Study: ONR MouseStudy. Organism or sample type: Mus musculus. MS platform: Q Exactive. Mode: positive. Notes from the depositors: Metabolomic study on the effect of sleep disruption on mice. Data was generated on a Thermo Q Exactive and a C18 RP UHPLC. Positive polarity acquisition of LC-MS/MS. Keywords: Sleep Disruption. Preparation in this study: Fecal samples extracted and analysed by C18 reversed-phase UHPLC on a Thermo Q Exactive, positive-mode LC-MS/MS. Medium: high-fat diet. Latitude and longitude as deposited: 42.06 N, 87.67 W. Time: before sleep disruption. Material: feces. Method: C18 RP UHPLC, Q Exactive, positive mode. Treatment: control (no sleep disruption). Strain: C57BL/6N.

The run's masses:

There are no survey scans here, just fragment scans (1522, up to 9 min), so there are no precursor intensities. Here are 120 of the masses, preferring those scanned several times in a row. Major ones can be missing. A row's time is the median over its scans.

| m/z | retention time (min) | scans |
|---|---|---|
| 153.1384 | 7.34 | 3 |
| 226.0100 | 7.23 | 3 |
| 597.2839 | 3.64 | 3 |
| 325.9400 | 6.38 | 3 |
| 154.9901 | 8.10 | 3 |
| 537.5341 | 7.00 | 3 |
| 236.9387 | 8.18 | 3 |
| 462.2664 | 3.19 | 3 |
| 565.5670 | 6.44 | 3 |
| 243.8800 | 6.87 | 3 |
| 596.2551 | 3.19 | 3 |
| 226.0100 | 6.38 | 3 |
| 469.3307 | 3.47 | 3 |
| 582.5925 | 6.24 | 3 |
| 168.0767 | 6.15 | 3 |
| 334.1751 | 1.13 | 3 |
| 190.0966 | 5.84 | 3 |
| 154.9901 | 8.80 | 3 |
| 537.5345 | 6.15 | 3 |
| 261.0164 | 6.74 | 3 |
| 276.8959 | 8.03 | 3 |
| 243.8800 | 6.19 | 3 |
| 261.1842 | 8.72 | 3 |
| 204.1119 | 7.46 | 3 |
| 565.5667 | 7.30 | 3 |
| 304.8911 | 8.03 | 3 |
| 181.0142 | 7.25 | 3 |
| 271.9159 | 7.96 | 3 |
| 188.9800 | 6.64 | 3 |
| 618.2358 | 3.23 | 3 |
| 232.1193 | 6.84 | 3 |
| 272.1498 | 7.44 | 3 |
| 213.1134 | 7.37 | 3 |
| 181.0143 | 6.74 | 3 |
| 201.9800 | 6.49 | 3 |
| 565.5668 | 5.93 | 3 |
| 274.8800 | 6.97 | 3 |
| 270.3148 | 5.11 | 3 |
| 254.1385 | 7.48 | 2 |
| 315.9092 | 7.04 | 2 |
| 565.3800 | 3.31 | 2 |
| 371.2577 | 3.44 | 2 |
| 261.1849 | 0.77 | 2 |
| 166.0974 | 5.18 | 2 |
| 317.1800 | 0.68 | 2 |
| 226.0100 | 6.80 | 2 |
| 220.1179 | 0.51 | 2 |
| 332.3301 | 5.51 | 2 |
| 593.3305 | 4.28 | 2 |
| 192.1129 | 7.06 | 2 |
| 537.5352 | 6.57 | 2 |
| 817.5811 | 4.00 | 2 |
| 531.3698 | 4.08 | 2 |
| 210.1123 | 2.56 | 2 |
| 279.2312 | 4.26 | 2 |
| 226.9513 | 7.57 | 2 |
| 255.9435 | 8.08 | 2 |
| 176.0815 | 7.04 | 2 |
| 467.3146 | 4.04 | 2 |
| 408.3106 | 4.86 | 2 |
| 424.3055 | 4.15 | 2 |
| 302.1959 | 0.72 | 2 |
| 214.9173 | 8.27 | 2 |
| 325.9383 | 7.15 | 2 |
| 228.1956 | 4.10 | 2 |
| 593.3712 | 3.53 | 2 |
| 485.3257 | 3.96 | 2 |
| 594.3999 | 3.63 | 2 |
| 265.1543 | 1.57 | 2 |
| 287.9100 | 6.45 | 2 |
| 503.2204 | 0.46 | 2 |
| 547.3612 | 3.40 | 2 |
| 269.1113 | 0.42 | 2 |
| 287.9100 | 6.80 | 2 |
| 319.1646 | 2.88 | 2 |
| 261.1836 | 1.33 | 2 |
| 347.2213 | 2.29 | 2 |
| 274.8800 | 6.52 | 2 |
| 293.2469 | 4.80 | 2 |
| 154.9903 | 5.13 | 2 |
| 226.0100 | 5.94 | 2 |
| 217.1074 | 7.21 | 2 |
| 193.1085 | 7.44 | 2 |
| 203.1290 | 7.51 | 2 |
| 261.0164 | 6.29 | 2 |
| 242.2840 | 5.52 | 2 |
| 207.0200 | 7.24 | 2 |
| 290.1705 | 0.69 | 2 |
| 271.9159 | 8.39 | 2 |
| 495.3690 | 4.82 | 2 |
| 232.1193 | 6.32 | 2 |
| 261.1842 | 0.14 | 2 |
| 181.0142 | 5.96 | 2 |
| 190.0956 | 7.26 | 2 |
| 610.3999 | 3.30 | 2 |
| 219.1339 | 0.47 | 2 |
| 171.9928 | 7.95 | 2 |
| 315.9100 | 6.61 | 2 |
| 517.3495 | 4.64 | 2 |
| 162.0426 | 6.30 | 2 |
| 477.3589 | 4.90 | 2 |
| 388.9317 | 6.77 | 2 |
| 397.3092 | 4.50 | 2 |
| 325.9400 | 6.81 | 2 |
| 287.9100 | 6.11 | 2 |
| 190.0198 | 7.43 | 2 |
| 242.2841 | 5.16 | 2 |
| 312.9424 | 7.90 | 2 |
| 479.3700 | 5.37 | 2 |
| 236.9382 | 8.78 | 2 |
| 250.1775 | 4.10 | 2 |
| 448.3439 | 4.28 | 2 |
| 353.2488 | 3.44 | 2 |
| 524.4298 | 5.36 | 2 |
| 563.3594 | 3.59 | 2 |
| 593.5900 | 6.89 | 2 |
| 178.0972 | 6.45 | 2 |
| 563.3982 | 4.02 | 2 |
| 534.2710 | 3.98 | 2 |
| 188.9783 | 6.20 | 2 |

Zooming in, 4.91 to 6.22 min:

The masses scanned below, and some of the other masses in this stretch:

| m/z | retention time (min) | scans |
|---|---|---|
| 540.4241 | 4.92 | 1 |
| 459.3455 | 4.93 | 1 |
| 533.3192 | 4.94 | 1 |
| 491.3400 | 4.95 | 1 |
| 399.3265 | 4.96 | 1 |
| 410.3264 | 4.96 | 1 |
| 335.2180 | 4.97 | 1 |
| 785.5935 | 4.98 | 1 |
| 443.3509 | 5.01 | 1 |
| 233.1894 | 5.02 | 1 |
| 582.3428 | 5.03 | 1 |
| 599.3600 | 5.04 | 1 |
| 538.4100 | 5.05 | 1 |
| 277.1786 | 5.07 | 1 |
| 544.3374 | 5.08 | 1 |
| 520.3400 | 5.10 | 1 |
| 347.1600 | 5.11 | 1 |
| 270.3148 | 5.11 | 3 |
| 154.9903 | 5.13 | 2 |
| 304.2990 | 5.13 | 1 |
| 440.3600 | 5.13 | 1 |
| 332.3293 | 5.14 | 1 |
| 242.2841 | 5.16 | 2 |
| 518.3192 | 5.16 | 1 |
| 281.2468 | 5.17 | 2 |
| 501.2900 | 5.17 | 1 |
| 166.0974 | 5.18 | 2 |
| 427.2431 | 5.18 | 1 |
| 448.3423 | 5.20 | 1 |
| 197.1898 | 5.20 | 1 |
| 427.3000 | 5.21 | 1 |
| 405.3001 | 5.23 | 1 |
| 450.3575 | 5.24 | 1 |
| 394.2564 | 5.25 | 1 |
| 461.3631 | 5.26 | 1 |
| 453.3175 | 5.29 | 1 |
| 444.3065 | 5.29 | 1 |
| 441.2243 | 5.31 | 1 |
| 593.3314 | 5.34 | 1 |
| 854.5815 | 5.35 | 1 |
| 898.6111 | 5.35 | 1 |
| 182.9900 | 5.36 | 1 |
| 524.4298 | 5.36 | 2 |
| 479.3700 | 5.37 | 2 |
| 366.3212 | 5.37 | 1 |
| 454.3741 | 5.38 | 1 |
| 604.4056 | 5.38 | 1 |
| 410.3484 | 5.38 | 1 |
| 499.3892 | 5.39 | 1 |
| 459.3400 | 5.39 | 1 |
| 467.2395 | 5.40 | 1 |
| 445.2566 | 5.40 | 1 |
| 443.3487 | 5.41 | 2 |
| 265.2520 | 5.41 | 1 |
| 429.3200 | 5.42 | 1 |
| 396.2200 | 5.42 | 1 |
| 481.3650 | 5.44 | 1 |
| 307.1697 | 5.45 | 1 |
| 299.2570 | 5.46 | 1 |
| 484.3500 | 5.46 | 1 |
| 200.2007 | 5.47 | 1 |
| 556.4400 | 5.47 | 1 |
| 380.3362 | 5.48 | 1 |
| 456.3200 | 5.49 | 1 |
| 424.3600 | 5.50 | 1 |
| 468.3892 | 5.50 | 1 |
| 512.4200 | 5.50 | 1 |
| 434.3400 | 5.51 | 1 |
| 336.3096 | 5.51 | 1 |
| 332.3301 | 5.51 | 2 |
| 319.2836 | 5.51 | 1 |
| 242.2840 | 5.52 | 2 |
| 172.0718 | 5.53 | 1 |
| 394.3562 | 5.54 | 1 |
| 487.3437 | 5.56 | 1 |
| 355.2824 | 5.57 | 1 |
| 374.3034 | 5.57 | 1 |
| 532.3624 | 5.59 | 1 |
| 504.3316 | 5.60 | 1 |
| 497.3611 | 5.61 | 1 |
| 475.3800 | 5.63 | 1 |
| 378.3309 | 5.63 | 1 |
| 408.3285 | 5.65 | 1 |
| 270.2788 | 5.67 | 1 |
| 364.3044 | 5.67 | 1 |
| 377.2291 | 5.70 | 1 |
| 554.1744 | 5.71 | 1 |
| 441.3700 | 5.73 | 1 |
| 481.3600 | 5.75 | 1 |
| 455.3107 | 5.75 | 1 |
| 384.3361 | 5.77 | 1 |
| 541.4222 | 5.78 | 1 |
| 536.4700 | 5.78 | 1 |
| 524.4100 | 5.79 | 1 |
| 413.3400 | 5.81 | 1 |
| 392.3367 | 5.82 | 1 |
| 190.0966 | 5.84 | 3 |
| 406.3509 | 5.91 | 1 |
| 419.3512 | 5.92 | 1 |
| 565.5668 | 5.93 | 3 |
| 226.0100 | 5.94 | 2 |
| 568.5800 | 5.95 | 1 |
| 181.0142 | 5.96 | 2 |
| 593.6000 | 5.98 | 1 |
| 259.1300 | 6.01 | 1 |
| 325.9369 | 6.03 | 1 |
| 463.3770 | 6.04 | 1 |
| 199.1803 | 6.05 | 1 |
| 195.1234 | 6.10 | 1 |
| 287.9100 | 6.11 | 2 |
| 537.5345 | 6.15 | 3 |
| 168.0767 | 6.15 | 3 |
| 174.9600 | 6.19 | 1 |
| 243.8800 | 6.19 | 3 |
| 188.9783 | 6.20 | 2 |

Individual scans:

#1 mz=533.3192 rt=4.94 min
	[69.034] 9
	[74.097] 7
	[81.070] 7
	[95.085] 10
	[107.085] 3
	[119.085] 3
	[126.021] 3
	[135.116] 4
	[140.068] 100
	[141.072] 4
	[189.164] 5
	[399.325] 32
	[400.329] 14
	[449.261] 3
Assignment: Small ions: 95.085 C7H11+, 81.070 C6H9+, 74.097 C4H12N+, 69.034 C4H5O+.

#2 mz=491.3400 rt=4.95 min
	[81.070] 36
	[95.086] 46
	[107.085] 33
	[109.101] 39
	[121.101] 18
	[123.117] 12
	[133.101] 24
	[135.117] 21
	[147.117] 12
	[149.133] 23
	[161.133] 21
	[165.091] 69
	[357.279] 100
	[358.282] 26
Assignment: Small ions: 161.133 C12H17+, 149.133 C11H17+, 147.117 C11H15+, 135.117 C10H15+, 133.101 C10H13+, 123.117 C9H15+, 121.101 C9H13+, 109.101 C8H13+, 107.085 C8H11+, 95.086 C7H11+, 81.070 C6H9+.

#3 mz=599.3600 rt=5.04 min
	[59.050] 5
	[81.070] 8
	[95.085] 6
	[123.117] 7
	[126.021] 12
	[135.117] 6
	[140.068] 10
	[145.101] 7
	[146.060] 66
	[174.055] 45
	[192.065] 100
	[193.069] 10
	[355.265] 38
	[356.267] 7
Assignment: Small ions: 145.101 C11H13+, 135.117 C10H15+, 123.117 C9H15+, 95.085 C7H11+, 81.070 C6H9+, 59.050 C3H7O+.

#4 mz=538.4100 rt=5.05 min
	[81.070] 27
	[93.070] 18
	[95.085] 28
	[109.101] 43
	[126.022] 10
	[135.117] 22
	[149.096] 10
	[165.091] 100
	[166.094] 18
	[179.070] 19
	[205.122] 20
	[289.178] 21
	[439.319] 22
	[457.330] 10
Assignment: Tentative composition C31H56NO6+. Estimated probability 0.54.
Annotated peaks: 457.330 = C29H45O4+; 439.319 = C29H43O3+; 289.178 = C18H25O3+; 205.122 = C13H17O2+; 179.070 = C10H11O3+; 165.091 = C10H13O2+; 149.096 = C10H13O+; 135.117 = C10H15+; 109.101 = C8H13+; 95.085 = C7H11+; 93.070 = C7H9+; 81.070 = C6H9+

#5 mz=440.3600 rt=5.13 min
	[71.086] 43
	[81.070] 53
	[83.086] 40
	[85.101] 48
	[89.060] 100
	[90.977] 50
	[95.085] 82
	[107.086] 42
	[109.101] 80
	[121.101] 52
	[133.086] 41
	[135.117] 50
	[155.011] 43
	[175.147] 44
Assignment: Small ions: 135.117 C10H15+, 121.101 C9H13+, 109.101 C8H13+, 107.086 C8H11+, 95.085 C7H11+, 89.060 C4H9O2+, 85.101 C6H13+, 83.086 C6H11+, 81.070 C6H9+, 71.086 C5H11+. Often a marker: 89.060 (polyethylene glycol unit); isomers are possible.

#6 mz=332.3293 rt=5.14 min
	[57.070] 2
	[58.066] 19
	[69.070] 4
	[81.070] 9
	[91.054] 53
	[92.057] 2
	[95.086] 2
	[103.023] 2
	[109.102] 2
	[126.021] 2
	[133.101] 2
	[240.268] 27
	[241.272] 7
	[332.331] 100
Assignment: Likely Benzyl-dimethyl-tetradecylammonium, CCCCCCCCCCCCCC[N+](C)(C)Cc1ccccc1 or a close isomer (C23H42N, [M]+). Estimated probability 0.80. Class: Benzene and substituted derivatives.
Annotated peaks: 332.331 = C23H42N+ precursor; 240.268 = C16H34N+ (loss of C7H8); 95.086 = C7H11+; 91.054 = C7H7+; 81.070 = C6H9+; 69.070 = C5H9+; 58.066 = C3H8N+

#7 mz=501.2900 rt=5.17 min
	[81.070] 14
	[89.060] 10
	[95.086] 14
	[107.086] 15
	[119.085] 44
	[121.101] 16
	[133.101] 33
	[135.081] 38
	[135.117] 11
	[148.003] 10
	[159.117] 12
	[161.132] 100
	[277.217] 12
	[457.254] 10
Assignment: Small ions: 161.132 C12H17+, 159.117 C12H15+, 135.117 C10H15+, 133.101 C10H13+, 121.101 C9H13+, 119.085 C9H11+, 107.086 C8H11+, 95.086 C7H11+, 89.060 C4H9O2+, 81.070 C6H9+.

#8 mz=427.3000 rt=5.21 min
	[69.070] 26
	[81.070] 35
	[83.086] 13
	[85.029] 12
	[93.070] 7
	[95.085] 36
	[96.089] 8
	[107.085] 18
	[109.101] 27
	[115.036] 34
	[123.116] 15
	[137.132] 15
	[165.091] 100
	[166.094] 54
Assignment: Small ions: 137.132 C10H17+, 123.116 C9H15+, 109.101 C8H13+, 107.085 C8H11+, 95.085 C7H11+, 93.070 C7H9+, 85.029 C4H5O2+, 83.086 C6H11+, 81.070 C6H9+, 69.070 C5H9+.

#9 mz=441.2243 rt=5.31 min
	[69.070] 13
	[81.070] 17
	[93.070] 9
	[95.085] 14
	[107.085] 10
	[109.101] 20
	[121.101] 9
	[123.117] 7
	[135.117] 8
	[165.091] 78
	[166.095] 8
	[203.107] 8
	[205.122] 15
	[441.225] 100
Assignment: Tentative composition C24H34NaO6+. This ion alone may not settle the call. Estimated probability 0.85.
Annotated peaks: 441.225 = C24H34NaO6+ precursor; 205.122 = C13H17O2+; 203.107 = C13H15O2+; 165.091 = C10H13O2+; 135.117 = C10H15+; 123.117 = C9H15+; 121.101 = C9H13+; 109.101 = C8H13+; 107.085 = C8H11+; 95.085 = C7H11+; 93.070 = C7H9+; 81.070 = C6H9+; 69.070 = C5H9+

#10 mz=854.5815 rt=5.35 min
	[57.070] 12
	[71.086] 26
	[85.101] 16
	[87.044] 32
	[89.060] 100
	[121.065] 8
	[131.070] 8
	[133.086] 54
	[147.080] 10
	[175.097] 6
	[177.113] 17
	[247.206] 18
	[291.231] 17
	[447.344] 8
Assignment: Tentatively CCCCCCCCCc1ccc(OCCOCCOCCOCCOCCOCCOCCOCCOCCOCCOCCOCCOCCOCCO)cc1 or a related isomer (C43H80O15, [M+NH4]+). Estimated probability 0.52.
Ranked candidates for C43H80O15 [M+NH4]+: CCCCCCCCCc1ccc(OCCOCCOCCOCCOCCOCCOCCOCCOCCOCCOCCOCCOCCOCCO)cc1 (0.33); CCC(C)CCC(CC)c1ccc(OCCOCCOCCOCCOCCOCCOCCOCCOCCOCCOCCOCCOCCOCCO)cc1 (0.06); CCCCCCC(C)(C)c1ccc(OCCOCCOCCOCCOCCOCCOCCOCCOCCOCCOCCOCCOCCOCCO)cc1 (0.04); other (0.57)
Annotated peaks: 447.344 = C28H47O4+; 291.231 = C19H31O2+; 247.206 = C17H27O+; 177.113 = C8H17O4+; 175.097 = C8H15O4+; 147.080 = C10H11O+; 133.086 = C6H13O3+; 131.070 = C6H11O3+; 121.065 = C8H9O+; 89.060 = C4H9O2+; 87.044 = C4H7O2+; 85.101 = C6H13+; 71.086 = C5H11+; 57.070 = C4H9+

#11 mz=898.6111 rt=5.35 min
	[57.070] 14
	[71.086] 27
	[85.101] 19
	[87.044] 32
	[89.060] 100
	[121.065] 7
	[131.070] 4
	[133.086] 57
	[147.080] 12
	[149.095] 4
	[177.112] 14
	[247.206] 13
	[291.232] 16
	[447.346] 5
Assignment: Tentatively CCCCCCCCCc1ccc(OCCOCCOCCOCCOCCOCCOCCOCCOCCOCCOCCOCCOCCOCCOCCO)cc1 or a related isomer (C45H84O16, [M+NH4]+). Estimated probability 0.52. Class: Phenol ethers.
Ranked candidates for C45H84O16 [M+NH4]+: CCCCCCCCCc1ccc(OCCOCCOCCOCCOCCOCCOCCOCCOCCOCCOCCOCCOCCOCCOCCO)cc1 (0.38); CCCCCCCCCc1ccccc1OCCOCCOCCOCCOCCOCCOCCOCCOCCOCCOCCOCCOCCOCCOCCO (0.06); CCC(C)CCC(CC)c1ccc(OCCOCCOCCOCCOCCOCCOCCOCCOCCOCCOCCOCCOCCOCCOCCO)cc1 (0.04); CCCCCCC(C)(C)c1ccc(OCCOCCOCCOCCOCCOCCOCCOCCOCCOCCOCCOCCOCCOCCOCCO)cc1 (0.04); CCCCCC(C)(CC)c1ccc(OCCOCCOCCOCCOCCOCCOCCOCCOCCOCCOCCOCCOCCOCCOCCO)cc1 (0.03); other (0.45)
Annotated peaks: 447.346 = C28H47O4+; 291.232 = C19H31O2+; 247.206 = C17H27O+; 177.112 = C8H17O4+; 149.095 = C10H13O+; 147.080 = C10H11O+; 133.086 = C6H13O3+; 131.070 = C6H11O3+; 121.065 = C8H9O+; 89.060 = C4H9O2+; 87.044 = C4H7O2+; 85.101 = C6H13+; 71.086 = C5H11+; 57.070 = C4H9+

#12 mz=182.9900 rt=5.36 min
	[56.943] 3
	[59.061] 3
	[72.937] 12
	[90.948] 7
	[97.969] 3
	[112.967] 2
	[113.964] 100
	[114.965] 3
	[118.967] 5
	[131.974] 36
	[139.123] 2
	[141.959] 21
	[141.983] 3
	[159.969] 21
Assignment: Likely inorganic or metal-containing ion. Estimated probability 0.80.

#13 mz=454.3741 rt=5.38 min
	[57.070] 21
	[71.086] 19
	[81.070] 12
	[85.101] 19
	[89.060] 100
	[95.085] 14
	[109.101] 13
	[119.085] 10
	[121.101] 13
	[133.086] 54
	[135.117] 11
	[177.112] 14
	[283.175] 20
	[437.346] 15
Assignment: Tentatively CCCCCCCCCCCOCCOCCOCCOCCOCCOCCO or a related isomer (C23H48O7, [M+NH4]+). Estimated probability 0.61. Class: Organooxygen compounds.
Annotated peaks: 437.346 = C23H49O7+ (loss of NH3); 283.175 = C12H27O7+; 177.112 = C8H17O4+; 135.117 = C10H15+; 133.086 = C6H13O3+; 121.101 = C9H13+; 119.085 = C9H11+; 109.101 = C8H13+; 95.085 = C7H11+; 89.060 = C4H9O2+; 85.101 = C6H13+; 81.070 = C6H9+; 71.086 = C5H11+; 57.070 = C4H9+

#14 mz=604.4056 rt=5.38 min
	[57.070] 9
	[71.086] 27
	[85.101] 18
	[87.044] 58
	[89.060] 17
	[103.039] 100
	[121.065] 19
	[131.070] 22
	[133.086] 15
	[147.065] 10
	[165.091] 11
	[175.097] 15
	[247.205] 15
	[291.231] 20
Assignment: Tentatively CCCCCCCCCc1ccc(OCCOCCOCCOCCOCCOCCOCCOCC(=O)O)cc1 or a related isomer (C31H54O10, [M+NH4]+). Estimated probability 0.52. Class: Phenol ethers.
Ranked candidates for C31H54O10 [M+NH4]+: CCCCCCCCCc1ccc(OCCOCCOCCOCCOCCOCCOCCOCC(=O)O)cc1 (0.39); CCC(C)CCC(CC)c1ccc(OCCOCCOCCOCCOCCOCCOCCOCC(=O)O)cc1 (0.05); CCCCCCC(C)(C)c1ccc(OCCOCCOCCOCCOCCOCCOCCOCC(=O)O)cc1 (in silico) (0.03); other (0.53)
Annotated peaks: 291.231 = C19H31O2+; 247.205 = C17H27O+; 175.097 = C8H15O4+; 165.091 = C10H13O2+; 147.065 = C6H11O4+; 133.086 = C6H13O3+; 131.070 = C6H11O3+; 121.065 = C8H9O+; 103.039 = C4H7O3+; 89.060 = C4H9O2+; 87.044 = C4H7O2+; 85.101 = C6H13+; 71.086 = C5H11+; 57.070 = C4H9+

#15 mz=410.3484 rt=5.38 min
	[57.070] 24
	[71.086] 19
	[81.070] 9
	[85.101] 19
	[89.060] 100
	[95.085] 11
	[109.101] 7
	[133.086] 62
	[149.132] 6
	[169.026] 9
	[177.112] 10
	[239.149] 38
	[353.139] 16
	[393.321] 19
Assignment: Tentatively 2-[2-[2-[2-(2-undecoxyethoxy)ethoxy]ethoxy]ethoxy]ethanol, CCCCCCCCCCCOCCOCCOCCOCCOCCO or a related isomer (C21H44O6, [M+NH4]+). Estimated probability 0.54. Class: Organooxygen compounds.
Annotated peaks: 393.321 = C21H45O6+ (loss of NH3); 239.149 = C10H23O6+; 149.132 = C11H17+; 109.101 = C8H13+; 95.085 = C7H11+; 85.101 = C6H13+; 81.070 = C6H9+; 71.086 = C5H11+; 57.070 = C4H9+

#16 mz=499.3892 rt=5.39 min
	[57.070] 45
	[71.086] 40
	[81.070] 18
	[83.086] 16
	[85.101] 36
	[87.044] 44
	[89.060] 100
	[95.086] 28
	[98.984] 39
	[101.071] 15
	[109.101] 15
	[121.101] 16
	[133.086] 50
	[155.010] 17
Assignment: Small ions: 121.101 C9H13+, 109.101 C8H13+, 101.071 C4H9N2O+, 95.086 C7H11+, 89.060 C4H9O2+, 87.044 C4H7O2+, 85.101 C6H13+, 83.086 C6H11+, 81.070 C6H9+, 71.086 C5H11+, 57.070 C4H9+. Often a marker: 89.060 (polyethylene glycol unit); isomers are possible.

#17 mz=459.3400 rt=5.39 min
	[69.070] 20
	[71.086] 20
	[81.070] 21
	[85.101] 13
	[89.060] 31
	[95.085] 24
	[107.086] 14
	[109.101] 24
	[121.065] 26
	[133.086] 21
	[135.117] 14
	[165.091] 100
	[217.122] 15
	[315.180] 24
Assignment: Formula candidates: C24H47N2O6+, score 0.30. Small ions: 135.117 C10H15+, 109.101 C8H13+, 107.086 C8H11+, 95.085 C7H11+, 89.060 C4H9O2+, 85.101 C6H13+, 81.070 C6H9+, 71.086 C5H11+, 69.070 C5H9+. Often a marker: 89.060 (polyethylene glycol unit); isomers are possible.

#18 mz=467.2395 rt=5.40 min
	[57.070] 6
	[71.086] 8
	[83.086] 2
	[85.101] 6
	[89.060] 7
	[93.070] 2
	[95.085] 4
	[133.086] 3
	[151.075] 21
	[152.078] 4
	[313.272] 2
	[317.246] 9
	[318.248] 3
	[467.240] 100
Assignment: Formula candidates: C23H35N2O8+, score 0.11. Small ions: 95.085 C7H11+, 93.070 C7H9+, 89.060 C4H9O2+, 85.101 C6H13+, 83.086 C6H11+, 71.086 C5H11+, 57.070 C4H9+. Often a marker: 89.060 (polyethylene glycol unit); isomers are possible.

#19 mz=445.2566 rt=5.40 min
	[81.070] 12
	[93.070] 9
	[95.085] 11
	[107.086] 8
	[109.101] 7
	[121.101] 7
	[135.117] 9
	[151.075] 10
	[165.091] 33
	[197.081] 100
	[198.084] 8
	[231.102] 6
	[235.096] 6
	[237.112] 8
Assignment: Tentative composition C26H37O6+. Estimated probability 0.57.
Annotated peaks: 237.112 = C13H17O4+; 235.096 = C13H15O4+; 231.102 = C14H15O3+; 197.081 = C10H13O4+; 165.091 = C10H13O2+; 151.075 = C9H11O2+; 135.117 = C10H15+; 121.101 = C9H13+; 109.101 = C8H13+; 107.086 = C8H11+; 95.085 = C7H11+; 93.070 = C7H9+; 81.070 = C6H9+

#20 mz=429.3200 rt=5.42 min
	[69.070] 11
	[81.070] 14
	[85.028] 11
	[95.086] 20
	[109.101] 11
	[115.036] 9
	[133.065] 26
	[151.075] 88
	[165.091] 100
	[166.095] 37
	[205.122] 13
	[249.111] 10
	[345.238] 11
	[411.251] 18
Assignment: Ion C22H46NaO6+, likely [M+Na]+ of C22H46O6; structure open. This scan alone may not settle the call. Estimated probability 0.71.
Annotated peaks: 165.091 = C10H13O2+; 151.075 = C9H11O2+; 133.065 = C9H9O+; 115.036 = C3H8NaO3+; 109.101 = C8H13+; 95.086 = C7H11+; 85.028 = C4H5O2+; 81.070 = C6H9+; 69.070 = C5H9+

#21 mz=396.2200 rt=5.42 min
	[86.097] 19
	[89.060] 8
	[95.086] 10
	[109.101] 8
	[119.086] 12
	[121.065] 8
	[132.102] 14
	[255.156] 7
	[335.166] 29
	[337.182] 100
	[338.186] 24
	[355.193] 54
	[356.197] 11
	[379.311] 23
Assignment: Formula candidates: C21H34NO4S+, score 0.40. Small ions: 119.086 C9H11+, 109.101 C8H13+, 95.086 C7H11+, 89.060 C4H9O2+, 86.097 C5H12N+. Often a marker: 86.097 (leucine or isoleucine immonium); isomers are possible.

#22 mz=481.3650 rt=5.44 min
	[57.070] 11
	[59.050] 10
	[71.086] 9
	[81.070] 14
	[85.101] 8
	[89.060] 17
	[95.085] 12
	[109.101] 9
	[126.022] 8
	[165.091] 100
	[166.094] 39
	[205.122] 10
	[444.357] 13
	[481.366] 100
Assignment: Tentative composition C30H50NaO3+. Estimated probability 0.78.
Annotated peaks: 481.366 = C30H50NaO3+ precursor; 205.122 = C13H17O2+; 165.091 = C10H13O2+; 109.101 = C8H13+; 95.085 = C7H11+; 85.101 = C6H13+; 81.070 = C6H9+; 71.086 = C5H11+; 59.050 = C3H7O+; 57.070 = C4H9+

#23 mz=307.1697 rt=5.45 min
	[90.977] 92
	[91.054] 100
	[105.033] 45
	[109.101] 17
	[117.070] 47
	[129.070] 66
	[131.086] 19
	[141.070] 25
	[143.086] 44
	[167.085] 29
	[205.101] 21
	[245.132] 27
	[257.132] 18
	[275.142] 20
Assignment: Ion C21H23O2+, likely [M+H]+ of C21H22O2; structure open. Estimated probability 0.82.
Annotated peaks: 275.142 = C20H19O+ (loss of CH4O); 257.132 = C20H17+; 245.132 = C19H17+ (loss of C2H6O2); 205.101 = C16H13+; 167.085 = C13H11+; 143.086 = C11H11+; 141.070 = C11H9+; 131.086 = C10H11+; 129.070 = C10H9+; 117.070 = C9H9+; 109.101 = C8H13+; 105.033 = C7H5O+; 91.054 = C7H7+

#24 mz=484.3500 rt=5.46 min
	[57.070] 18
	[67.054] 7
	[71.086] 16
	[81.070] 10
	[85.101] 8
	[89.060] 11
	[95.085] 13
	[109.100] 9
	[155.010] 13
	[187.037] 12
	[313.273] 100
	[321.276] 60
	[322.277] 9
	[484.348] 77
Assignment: Small ions: 95.085 C7H11+, 89.060 C4H9O2+, 85.101 C6H13+, 81.070 C6H9+, 71.086 C5H11+, 67.054 C5H7+, 57.070 C4H9+.

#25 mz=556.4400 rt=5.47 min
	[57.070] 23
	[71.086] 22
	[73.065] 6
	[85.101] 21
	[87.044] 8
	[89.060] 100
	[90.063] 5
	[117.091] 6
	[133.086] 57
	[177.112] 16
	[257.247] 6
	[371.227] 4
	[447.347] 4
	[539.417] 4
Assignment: Likely Octaethylene glycol monododecyl ether, CCCCCCCCCCCCOCCOCCOCCOCCOCCOCCOCCOCCO or a close isomer (C28H58O9, [M+NH4]+). Estimated probability 0.74. Class: Organooxygen compounds.
Annotated peaks: 539.417 = C28H59O9+ (loss of NH3); 371.227 = C16H35O9+; 257.247 = C16H33O2+; 177.112 = C8H17O4+; 133.086 = C6H13O3+; 117.091 = C6H13O2+; 89.060 = C4H9O2+; 87.044 = C4H7O2+; 85.101 = C6H13+; 73.065 = C4H9O+; 71.086 = C5H11+; 57.070 = C4H9+

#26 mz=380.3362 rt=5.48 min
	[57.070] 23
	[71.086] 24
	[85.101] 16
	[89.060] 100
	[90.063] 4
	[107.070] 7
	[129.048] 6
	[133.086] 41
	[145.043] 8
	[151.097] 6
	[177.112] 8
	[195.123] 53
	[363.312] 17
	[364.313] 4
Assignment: Likely 3,6,9,12-Tetraoxatetracosan-1-ol, CCCCCCCCCCCCOCCOCCOCCOCCO or a close isomer (C20H42O5, [M+NH4]+). Estimated probability 0.79. Class: Organooxygen compounds.
Annotated peaks: 363.312 = C20H43O5+ (loss of NH3); 195.123 = C8H19O5+; 151.097 = C6H15O4+; 107.070 = C4H11O3+; 85.101 = C6H13+; 71.086 = C5H11+; 57.070 = C4H9+

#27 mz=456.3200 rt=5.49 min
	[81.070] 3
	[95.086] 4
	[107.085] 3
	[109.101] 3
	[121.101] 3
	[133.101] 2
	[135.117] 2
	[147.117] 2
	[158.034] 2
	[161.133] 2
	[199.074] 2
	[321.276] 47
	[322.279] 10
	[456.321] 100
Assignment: Small ions: 121.101 C9H13+, 109.101 C8H13+, 107.085 C8H11+, 95.086 C7H11+, 81.070 C6H9+.

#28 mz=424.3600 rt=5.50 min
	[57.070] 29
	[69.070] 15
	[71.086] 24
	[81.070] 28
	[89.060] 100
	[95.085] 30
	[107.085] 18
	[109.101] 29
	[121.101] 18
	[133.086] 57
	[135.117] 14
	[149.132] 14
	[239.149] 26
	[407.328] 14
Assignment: Tentatively Laureth-5, CCCCCCCCCCCCOCCOCCOCCOCCOCCO or a related isomer (C22H46O6, [M+NH4]+). This scan alone may not settle the call. Estimated probability 0.62.
Ranked candidates for C22H46O6 [M+NH4]+: Laureth-5, CCCCCCCCCCCCOCCOCCOCCOCCOCCO (0.35); CCCCCCCCCCC(C)OCCOCCOCCOCCOCCO (0.12); CCCCCCCCCC(CC)OCCOCCOCCOCCOCCO (0.07); CCCCCCCC(CCCC)OCCOCCOCCOCCOCCO (0.03); other (0.43)
Annotated peaks: 239.149 = C10H23O6+; 149.132 = C11H17+; 135.117 = C10H15+; 121.101 = C9H13+; 109.101 = C8H13+; 107.085 = C8H11+; 95.085 = C7H11+; 81.070 = C6H9+; 71.086 = C5H11+; 69.070 = C5H9+; 57.070 = C4H9+

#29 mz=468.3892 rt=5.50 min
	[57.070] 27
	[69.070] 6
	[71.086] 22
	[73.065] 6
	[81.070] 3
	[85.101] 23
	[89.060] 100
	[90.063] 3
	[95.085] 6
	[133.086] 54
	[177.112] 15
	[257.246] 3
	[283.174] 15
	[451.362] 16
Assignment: Tentatively Hexaethylene glycol monododecyl ether, CCCCCCCCCCCCOCCOCCOCCOCCOCCOCCO or a related isomer (C24H50O7, [M+NH4]+). Estimated probability 0.56. Class: Organooxygen compounds.
Annotated peaks: 451.362 = C24H51O7+ (loss of NH3); 283.174 = C12H27O7+; 95.085 = C7H11+; 85.101 = C6H13+; 73.065 = C4H9O+; 71.086 = C5H11+; 69.070 = C5H9+; 57.070 = C4H9+

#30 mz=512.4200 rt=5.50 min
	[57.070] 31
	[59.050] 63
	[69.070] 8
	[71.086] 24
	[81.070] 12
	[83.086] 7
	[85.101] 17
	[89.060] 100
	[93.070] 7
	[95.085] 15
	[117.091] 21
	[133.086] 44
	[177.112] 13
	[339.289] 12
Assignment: Small ions: 95.085 C7H11+, 93.070 C7H9+, 89.060 C4H9O2+, 85.101 C6H13+, 83.086 C6H11+, 81.070 C6H9+, 71.086 C5H11+, 69.070 C5H9+, 59.050 C3H7O+, 57.070 C4H9+. Often a marker: 89.060 (polyethylene glycol unit); isomers are possible.

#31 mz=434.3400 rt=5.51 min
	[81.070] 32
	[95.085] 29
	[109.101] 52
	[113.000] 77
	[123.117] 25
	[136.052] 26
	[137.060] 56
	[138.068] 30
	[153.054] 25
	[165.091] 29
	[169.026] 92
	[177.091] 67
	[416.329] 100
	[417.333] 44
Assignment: Precursor loses H2O to 416.329. Small ions: 123.117 C9H15+, 109.101 C8H13+, 95.085 C7H11+, 81.070 C6H9+.

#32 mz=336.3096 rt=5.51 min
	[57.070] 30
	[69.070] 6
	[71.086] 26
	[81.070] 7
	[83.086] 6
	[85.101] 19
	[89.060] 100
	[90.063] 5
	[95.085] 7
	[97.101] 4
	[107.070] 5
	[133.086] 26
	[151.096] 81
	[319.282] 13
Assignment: Likely Triethylene Glycol Monododecyl Ether, CCCCCCCCCCCCOCCOCCOCCO or a close isomer (C18H38O4, [M+NH4]+). Estimated probability 0.79. Class: Organooxygen compounds.
Annotated peaks: 319.282 = C18H39O4+ (loss of NH3); 151.096 = C6H15O4+; 107.070 = C4H11O3+; 97.101 = C7H13+; 95.085 = C7H11+; 85.101 = C6H13+; 83.086 = C6H11+; 81.070 = C6H9+; 71.086 = C5H11+; 69.070 = C5H9+; 57.070 = C4H9+

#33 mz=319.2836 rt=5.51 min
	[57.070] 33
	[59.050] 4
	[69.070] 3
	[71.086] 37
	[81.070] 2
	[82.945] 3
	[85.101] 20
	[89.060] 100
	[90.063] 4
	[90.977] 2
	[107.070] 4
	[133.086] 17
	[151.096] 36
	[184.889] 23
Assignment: Appears at about the same time as scan 32, and together they fit one molecule, C18H38O4, as [M+NH4]+ there and [M+H]+ here. C18H38O4, seen as [M+H]+. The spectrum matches Triethylene Glycol Monododecyl Ether, CCCCCCCCCCCCOCCOCCOCCO (MSI level 2). Branching and double-bond position are not determined by this spectrum.
Annotated peaks: 151.096 = C6H15O4+; 107.070 = C4H11O3+; 85.101 = C6H13+; 71.086 = C5H11+; 57.070 = C4H9+

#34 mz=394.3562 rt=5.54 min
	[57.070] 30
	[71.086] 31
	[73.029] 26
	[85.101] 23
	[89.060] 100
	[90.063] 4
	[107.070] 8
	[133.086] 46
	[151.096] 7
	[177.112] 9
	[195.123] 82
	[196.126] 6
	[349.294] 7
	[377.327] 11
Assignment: Small ions: 107.070 C4H11O3+, 89.060 C4H9O2+, 85.101 C6H13+, 73.029 C3H5O2+, 71.086 C5H11+, 57.070 C4H9+. Often a marker: 89.060 (polyethylene glycol unit); isomers are possible.

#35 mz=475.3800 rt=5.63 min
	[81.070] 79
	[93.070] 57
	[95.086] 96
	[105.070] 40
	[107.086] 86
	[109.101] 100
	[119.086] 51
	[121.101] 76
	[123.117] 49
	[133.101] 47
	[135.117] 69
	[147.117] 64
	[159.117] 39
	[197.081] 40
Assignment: Ion C30H51O4+, likely [M+H]+ of C30H50O4; structure open. Estimated probability 0.79. Class: Prenol lipids.
Annotated peaks: 197.081 = C10H13O4+; 159.117 = C12H15+; 147.117 = C11H15+; 135.117 = C10H15+; 133.101 = C10H13+; 123.117 = C9H15+; 121.101 = C9H13+; 119.086 = C9H11+; 109.101 = C8H13+; 107.086 = C8H11+; 105.070 = C8H9+; 95.086 = C7H11+; 93.070 = C7H9+; 81.070 = C6H9+

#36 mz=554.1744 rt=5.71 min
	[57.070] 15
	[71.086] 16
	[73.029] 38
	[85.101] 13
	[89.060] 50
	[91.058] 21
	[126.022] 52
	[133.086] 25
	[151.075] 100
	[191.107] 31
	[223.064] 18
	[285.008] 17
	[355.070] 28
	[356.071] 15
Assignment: Small ions: 89.060 C4H9O2+, 85.101 C6H13+, 73.029 C3H5O2+, 71.086 C5H11+, 57.070 C4H9+. Often a marker: 89.060 (polyethylene glycol unit); isomers are possible.

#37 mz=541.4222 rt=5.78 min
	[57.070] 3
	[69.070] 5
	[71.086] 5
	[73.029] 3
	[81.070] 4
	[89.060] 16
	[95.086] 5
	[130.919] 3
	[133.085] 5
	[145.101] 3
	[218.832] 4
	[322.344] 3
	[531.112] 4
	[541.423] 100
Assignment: Small ions: 145.101 C11H13+, 95.086 C7H11+, 89.060 C4H9O2+, 81.070 C6H9+, 73.029 C3H5O2+, 71.086 C5H11+, 69.070 C5H9+, 57.070 C4H9+. Often a marker: 89.060 (polyethylene glycol unit); isomers are possible.

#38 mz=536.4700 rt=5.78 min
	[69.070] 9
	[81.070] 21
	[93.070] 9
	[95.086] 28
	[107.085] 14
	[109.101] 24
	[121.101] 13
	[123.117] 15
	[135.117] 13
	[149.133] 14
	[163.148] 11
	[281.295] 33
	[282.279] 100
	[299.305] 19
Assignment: Small ions: 163.148 C12H19+, 149.133 C11H17+, 135.117 C10H15+, 123.117 C9H15+, 121.101 C9H13+, 109.101 C8H13+, 107.085 C8H11+, 95.086 C7H11+, 93.070 C7H9+, 81.070 C6H9+, 69.070 C5H9+.

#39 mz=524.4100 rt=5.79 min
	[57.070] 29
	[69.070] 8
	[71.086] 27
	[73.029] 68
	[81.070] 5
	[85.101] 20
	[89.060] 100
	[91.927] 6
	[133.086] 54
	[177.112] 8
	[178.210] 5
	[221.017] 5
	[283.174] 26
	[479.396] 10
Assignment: Small ions: 89.060 C4H9O2+, 85.101 C6H13+, 73.029 C3H5O2+, 71.086 C5H11+, 69.070 C5H9+, 57.070 C4H9+. Often a marker: 89.060 (polyethylene glycol unit); isomers are possible.

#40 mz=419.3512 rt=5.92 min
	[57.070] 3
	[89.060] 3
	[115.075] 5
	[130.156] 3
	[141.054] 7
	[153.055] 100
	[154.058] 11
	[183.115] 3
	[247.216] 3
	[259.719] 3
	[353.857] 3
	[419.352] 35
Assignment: Ion C27H47O3+, likely [M+H]+ of C27H46O3; structure open. Estimated probability 0.89.
Ranked candidates for C27H46O3 [M+H]+: CCCCCCCCCCCCCCCCCCCCC1=CC(=O)C=C(OC)C1=O (in silico) (0.08); COc1c(O)cc(O)cc1CCC(C)CCCC(C)CCCC(C)CCC=C(C)C (0.04); other (0.88)
Annotated peaks: 419.352 = C27H47O3+ precursor; 153.055 = C8H9O3+; 141.054 = C7H9O3+; 115.075 = C6H11O2+

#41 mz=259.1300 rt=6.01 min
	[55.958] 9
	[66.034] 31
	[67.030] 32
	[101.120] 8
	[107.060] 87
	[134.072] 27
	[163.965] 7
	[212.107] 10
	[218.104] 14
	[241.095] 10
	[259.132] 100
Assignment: Tentative composition C12H15N6O+. Estimated probability 0.78.
Annotated peaks: 259.132 = C12H15N6O+ precursor; 241.095 = C12H11N5O+•; 218.104 = C10H12N5O+ (loss of C2H3N); 134.072 = C7H8N3+; 107.060 = C6H7N2+; 67.030 = C3H3N2+; 66.034 = C4H4N+

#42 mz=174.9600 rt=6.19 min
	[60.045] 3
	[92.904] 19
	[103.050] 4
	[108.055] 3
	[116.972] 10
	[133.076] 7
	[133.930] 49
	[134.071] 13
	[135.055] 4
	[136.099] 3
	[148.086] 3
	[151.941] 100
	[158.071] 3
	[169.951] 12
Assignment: Likely inorganic or metal-containing ion. Estimated probability 0.80.

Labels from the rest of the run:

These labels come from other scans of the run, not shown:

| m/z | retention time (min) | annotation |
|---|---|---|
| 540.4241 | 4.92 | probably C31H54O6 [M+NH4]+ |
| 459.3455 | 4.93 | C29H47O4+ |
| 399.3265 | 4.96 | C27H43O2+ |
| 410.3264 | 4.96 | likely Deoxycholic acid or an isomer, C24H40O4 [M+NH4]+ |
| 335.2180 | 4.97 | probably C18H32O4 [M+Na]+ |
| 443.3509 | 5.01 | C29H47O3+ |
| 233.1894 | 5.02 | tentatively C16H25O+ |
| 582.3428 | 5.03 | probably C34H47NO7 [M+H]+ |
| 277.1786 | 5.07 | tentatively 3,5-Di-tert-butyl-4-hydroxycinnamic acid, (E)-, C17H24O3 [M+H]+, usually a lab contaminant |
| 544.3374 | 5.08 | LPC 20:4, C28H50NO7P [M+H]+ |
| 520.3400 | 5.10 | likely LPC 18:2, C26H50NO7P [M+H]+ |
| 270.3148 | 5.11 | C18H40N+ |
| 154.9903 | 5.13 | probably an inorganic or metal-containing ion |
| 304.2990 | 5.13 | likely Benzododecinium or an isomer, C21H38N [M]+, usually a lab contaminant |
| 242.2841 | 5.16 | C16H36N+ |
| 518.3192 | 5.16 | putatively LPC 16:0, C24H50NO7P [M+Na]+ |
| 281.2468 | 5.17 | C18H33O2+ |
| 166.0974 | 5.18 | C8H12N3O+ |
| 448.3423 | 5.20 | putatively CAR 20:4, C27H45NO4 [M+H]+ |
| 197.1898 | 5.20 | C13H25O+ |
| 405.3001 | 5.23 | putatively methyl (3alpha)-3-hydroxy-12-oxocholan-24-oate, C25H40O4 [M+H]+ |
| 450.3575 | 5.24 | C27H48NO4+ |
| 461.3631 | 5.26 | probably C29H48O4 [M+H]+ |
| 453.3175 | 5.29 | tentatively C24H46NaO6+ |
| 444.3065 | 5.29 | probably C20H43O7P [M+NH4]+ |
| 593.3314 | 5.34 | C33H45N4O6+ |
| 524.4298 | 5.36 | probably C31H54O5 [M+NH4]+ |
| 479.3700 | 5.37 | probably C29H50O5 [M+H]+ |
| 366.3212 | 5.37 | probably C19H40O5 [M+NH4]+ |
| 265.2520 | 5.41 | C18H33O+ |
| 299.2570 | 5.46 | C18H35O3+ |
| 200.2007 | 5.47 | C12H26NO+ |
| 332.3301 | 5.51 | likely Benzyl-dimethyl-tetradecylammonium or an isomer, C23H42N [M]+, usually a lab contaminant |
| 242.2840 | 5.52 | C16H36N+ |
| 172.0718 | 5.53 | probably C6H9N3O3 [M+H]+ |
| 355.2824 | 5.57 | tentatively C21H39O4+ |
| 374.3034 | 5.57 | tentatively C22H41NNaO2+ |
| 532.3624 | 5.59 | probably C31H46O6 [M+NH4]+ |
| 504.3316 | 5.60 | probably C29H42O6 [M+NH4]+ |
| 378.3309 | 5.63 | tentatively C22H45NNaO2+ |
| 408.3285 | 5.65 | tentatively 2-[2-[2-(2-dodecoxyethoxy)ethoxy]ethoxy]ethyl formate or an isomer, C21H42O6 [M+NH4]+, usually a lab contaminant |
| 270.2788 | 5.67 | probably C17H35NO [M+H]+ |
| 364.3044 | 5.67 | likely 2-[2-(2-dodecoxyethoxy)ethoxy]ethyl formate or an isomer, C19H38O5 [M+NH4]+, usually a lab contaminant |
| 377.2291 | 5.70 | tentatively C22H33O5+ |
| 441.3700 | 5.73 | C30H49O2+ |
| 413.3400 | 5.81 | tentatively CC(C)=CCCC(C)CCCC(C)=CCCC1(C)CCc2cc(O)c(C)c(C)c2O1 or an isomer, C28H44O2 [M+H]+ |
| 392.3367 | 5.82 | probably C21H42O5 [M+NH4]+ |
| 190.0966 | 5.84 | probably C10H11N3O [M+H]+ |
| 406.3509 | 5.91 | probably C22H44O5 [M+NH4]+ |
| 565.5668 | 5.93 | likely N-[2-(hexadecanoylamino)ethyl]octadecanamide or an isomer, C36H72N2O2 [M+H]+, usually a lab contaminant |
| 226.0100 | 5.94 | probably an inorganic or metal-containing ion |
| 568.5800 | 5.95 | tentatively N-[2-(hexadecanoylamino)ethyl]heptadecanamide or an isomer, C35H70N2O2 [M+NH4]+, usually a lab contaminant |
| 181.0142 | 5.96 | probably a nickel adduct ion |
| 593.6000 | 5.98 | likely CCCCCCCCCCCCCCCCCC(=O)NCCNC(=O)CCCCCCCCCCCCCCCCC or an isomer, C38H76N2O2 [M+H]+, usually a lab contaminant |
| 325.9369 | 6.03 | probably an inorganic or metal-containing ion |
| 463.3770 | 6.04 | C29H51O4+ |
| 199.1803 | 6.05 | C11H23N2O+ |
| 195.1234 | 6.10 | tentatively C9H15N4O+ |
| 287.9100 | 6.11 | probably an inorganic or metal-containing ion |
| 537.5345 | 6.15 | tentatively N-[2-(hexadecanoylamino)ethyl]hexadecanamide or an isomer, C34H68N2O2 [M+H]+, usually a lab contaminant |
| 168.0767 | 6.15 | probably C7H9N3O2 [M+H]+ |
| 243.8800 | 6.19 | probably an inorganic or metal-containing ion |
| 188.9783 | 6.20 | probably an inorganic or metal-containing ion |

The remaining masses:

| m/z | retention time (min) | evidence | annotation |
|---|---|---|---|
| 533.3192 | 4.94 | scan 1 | no label |
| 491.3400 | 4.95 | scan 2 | no label |
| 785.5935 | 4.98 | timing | probably [2M+H]+ of the molecule that gives 410.3264 (likely Deoxycholic acid or an isomer) |
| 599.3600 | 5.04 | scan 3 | no label |
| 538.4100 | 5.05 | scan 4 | tentatively C31H56NO6+ |
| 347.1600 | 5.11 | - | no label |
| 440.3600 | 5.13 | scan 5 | no label |
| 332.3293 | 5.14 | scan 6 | likely Benzyl-dimethyl-tetradecylammonium or an isomer, C23H42N [M]+, usually a lab contaminant |
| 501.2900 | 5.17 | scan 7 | no label |
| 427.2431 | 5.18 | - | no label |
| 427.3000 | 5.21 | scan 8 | no label |
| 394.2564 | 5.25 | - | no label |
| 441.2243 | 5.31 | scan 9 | tentatively C24H34NaO6+ |
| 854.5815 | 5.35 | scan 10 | tentatively CCCCCCCCCc1ccc(OCCOCCOCCOCCOCCOCCOCCOCCOCCOCCOCCOCCOCCOCCO)cc1 or an isomer, C43H80O15 [M+NH4]+, usually a lab contaminant |
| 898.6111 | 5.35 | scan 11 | tentatively CCCCCCCCCc1ccc(OCCOCCOCCOCCOCCOCCOCCOCCOCCOCCOCCOCCOCCOCCOCCO)cc1 or an isomer, C45H84O16 [M+NH4]+, usually a lab contaminant |
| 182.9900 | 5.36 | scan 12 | probably an inorganic or metal-containing ion |
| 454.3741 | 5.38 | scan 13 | tentatively CCCCCCCCCCCOCCOCCOCCOCCOCCOCCO or an isomer, C23H48O7 [M+NH4]+, usually a lab contaminant |
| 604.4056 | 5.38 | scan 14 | tentatively CCCCCCCCCc1ccc(OCCOCCOCCOCCOCCOCCOCCOCC(=O)O)cc1 or an isomer, C31H54O10 [M+NH4]+, usually a lab contaminant |
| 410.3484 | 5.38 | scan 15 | tentatively 2-[2-[2-[2-(2-undecoxyethoxy)ethoxy]ethoxy]ethoxy]ethanol or an isomer, C21H44O6 [M+NH4]+, usually a lab contaminant |
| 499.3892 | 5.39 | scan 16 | no label |
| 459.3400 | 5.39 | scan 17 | no label |
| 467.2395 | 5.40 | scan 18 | no label |
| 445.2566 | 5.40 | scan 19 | tentatively C26H37O6+ |
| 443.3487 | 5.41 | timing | probably [M+H-2H2O]+ of the molecule that gives 479.3700 (C29H50O5) |
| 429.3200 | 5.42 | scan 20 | probably C22H46O6 [M+Na]+ |
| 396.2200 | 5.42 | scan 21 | no label |
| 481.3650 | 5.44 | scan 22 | tentatively C30H50NaO3+ |
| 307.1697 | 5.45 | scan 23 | probably C21H22O2 [M+H]+ |
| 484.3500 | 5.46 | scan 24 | no label |
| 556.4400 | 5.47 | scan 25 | likely Octaethylene glycol monododecyl ether or an isomer, C28H58O9 [M+NH4]+, usually a lab contaminant |
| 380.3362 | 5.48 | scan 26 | likely 3,6,9,12-Tetraoxatetracosan-1-ol or an isomer, C20H42O5 [M+NH4]+, usually a lab contaminant |
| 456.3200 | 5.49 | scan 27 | no label |
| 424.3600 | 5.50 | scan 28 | tentatively Laureth-5 or an isomer, C22H46O6 [M+NH4]+, usually a lab contaminant |
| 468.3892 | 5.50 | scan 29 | tentatively Hexaethylene glycol monododecyl ether or an isomer, C24H50O7 [M+NH4]+, usually a lab contaminant |
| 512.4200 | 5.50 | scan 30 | no label |
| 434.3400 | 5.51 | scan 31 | no label |
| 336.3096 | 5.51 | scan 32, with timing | probably [M+NH4]+ of the molecule that gives 319.2836 (putatively Triethylene Glycol Monododecyl Ether or an isomer), usually a lab contaminant |
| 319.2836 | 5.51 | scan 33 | putatively Triethylene Glycol Monododecyl Ether or an isomer, C18H38O4 [M+H]+, usually a lab contaminant |
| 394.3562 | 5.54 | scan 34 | no label |
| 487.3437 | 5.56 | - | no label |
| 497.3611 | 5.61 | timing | probably [M+Na]+ of the molecule that gives 475.3800 (C30H50O4) |
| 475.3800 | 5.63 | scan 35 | probably C30H50O4 [M+H]+ |
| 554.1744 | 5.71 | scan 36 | no label |
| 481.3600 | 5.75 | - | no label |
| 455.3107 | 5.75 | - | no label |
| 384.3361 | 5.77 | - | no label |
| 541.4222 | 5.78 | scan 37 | no label |
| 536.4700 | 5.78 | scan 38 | no label |
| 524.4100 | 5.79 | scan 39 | no label |
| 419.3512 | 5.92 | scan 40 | probably C27H46O3 [M+H]+ |
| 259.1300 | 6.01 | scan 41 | tentatively C12H15N6O+ |
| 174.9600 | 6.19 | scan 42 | probably an inorganic or metal-containing ion |

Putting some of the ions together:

- At 4.96 min, 2 masses probably come from one molecule, likely Deoxycholic acid or an isomer (C24H40O4): 410.3264 [M+NH4]+ and 785.5935 [2M+H]+.
- At 5.37 min, 2 masses probably come from one molecule, C29H50O5: 479.3700 [M+H]+ and 443.3487 [M+H-2H2O]+.
- At 5.51 min, 2 masses probably come from one molecule, putatively Triethylene Glycol Monododecyl Ether or an isomer (C18H38O4), usually a lab contaminant: 319.2836 [M+H]+ and 336.3096 [M+NH4]+.
- At 5.63 min, 2 masses probably come from one molecule, C30H50O4: 475.3800 [M+H]+ and 497.3611 [M+Na]+.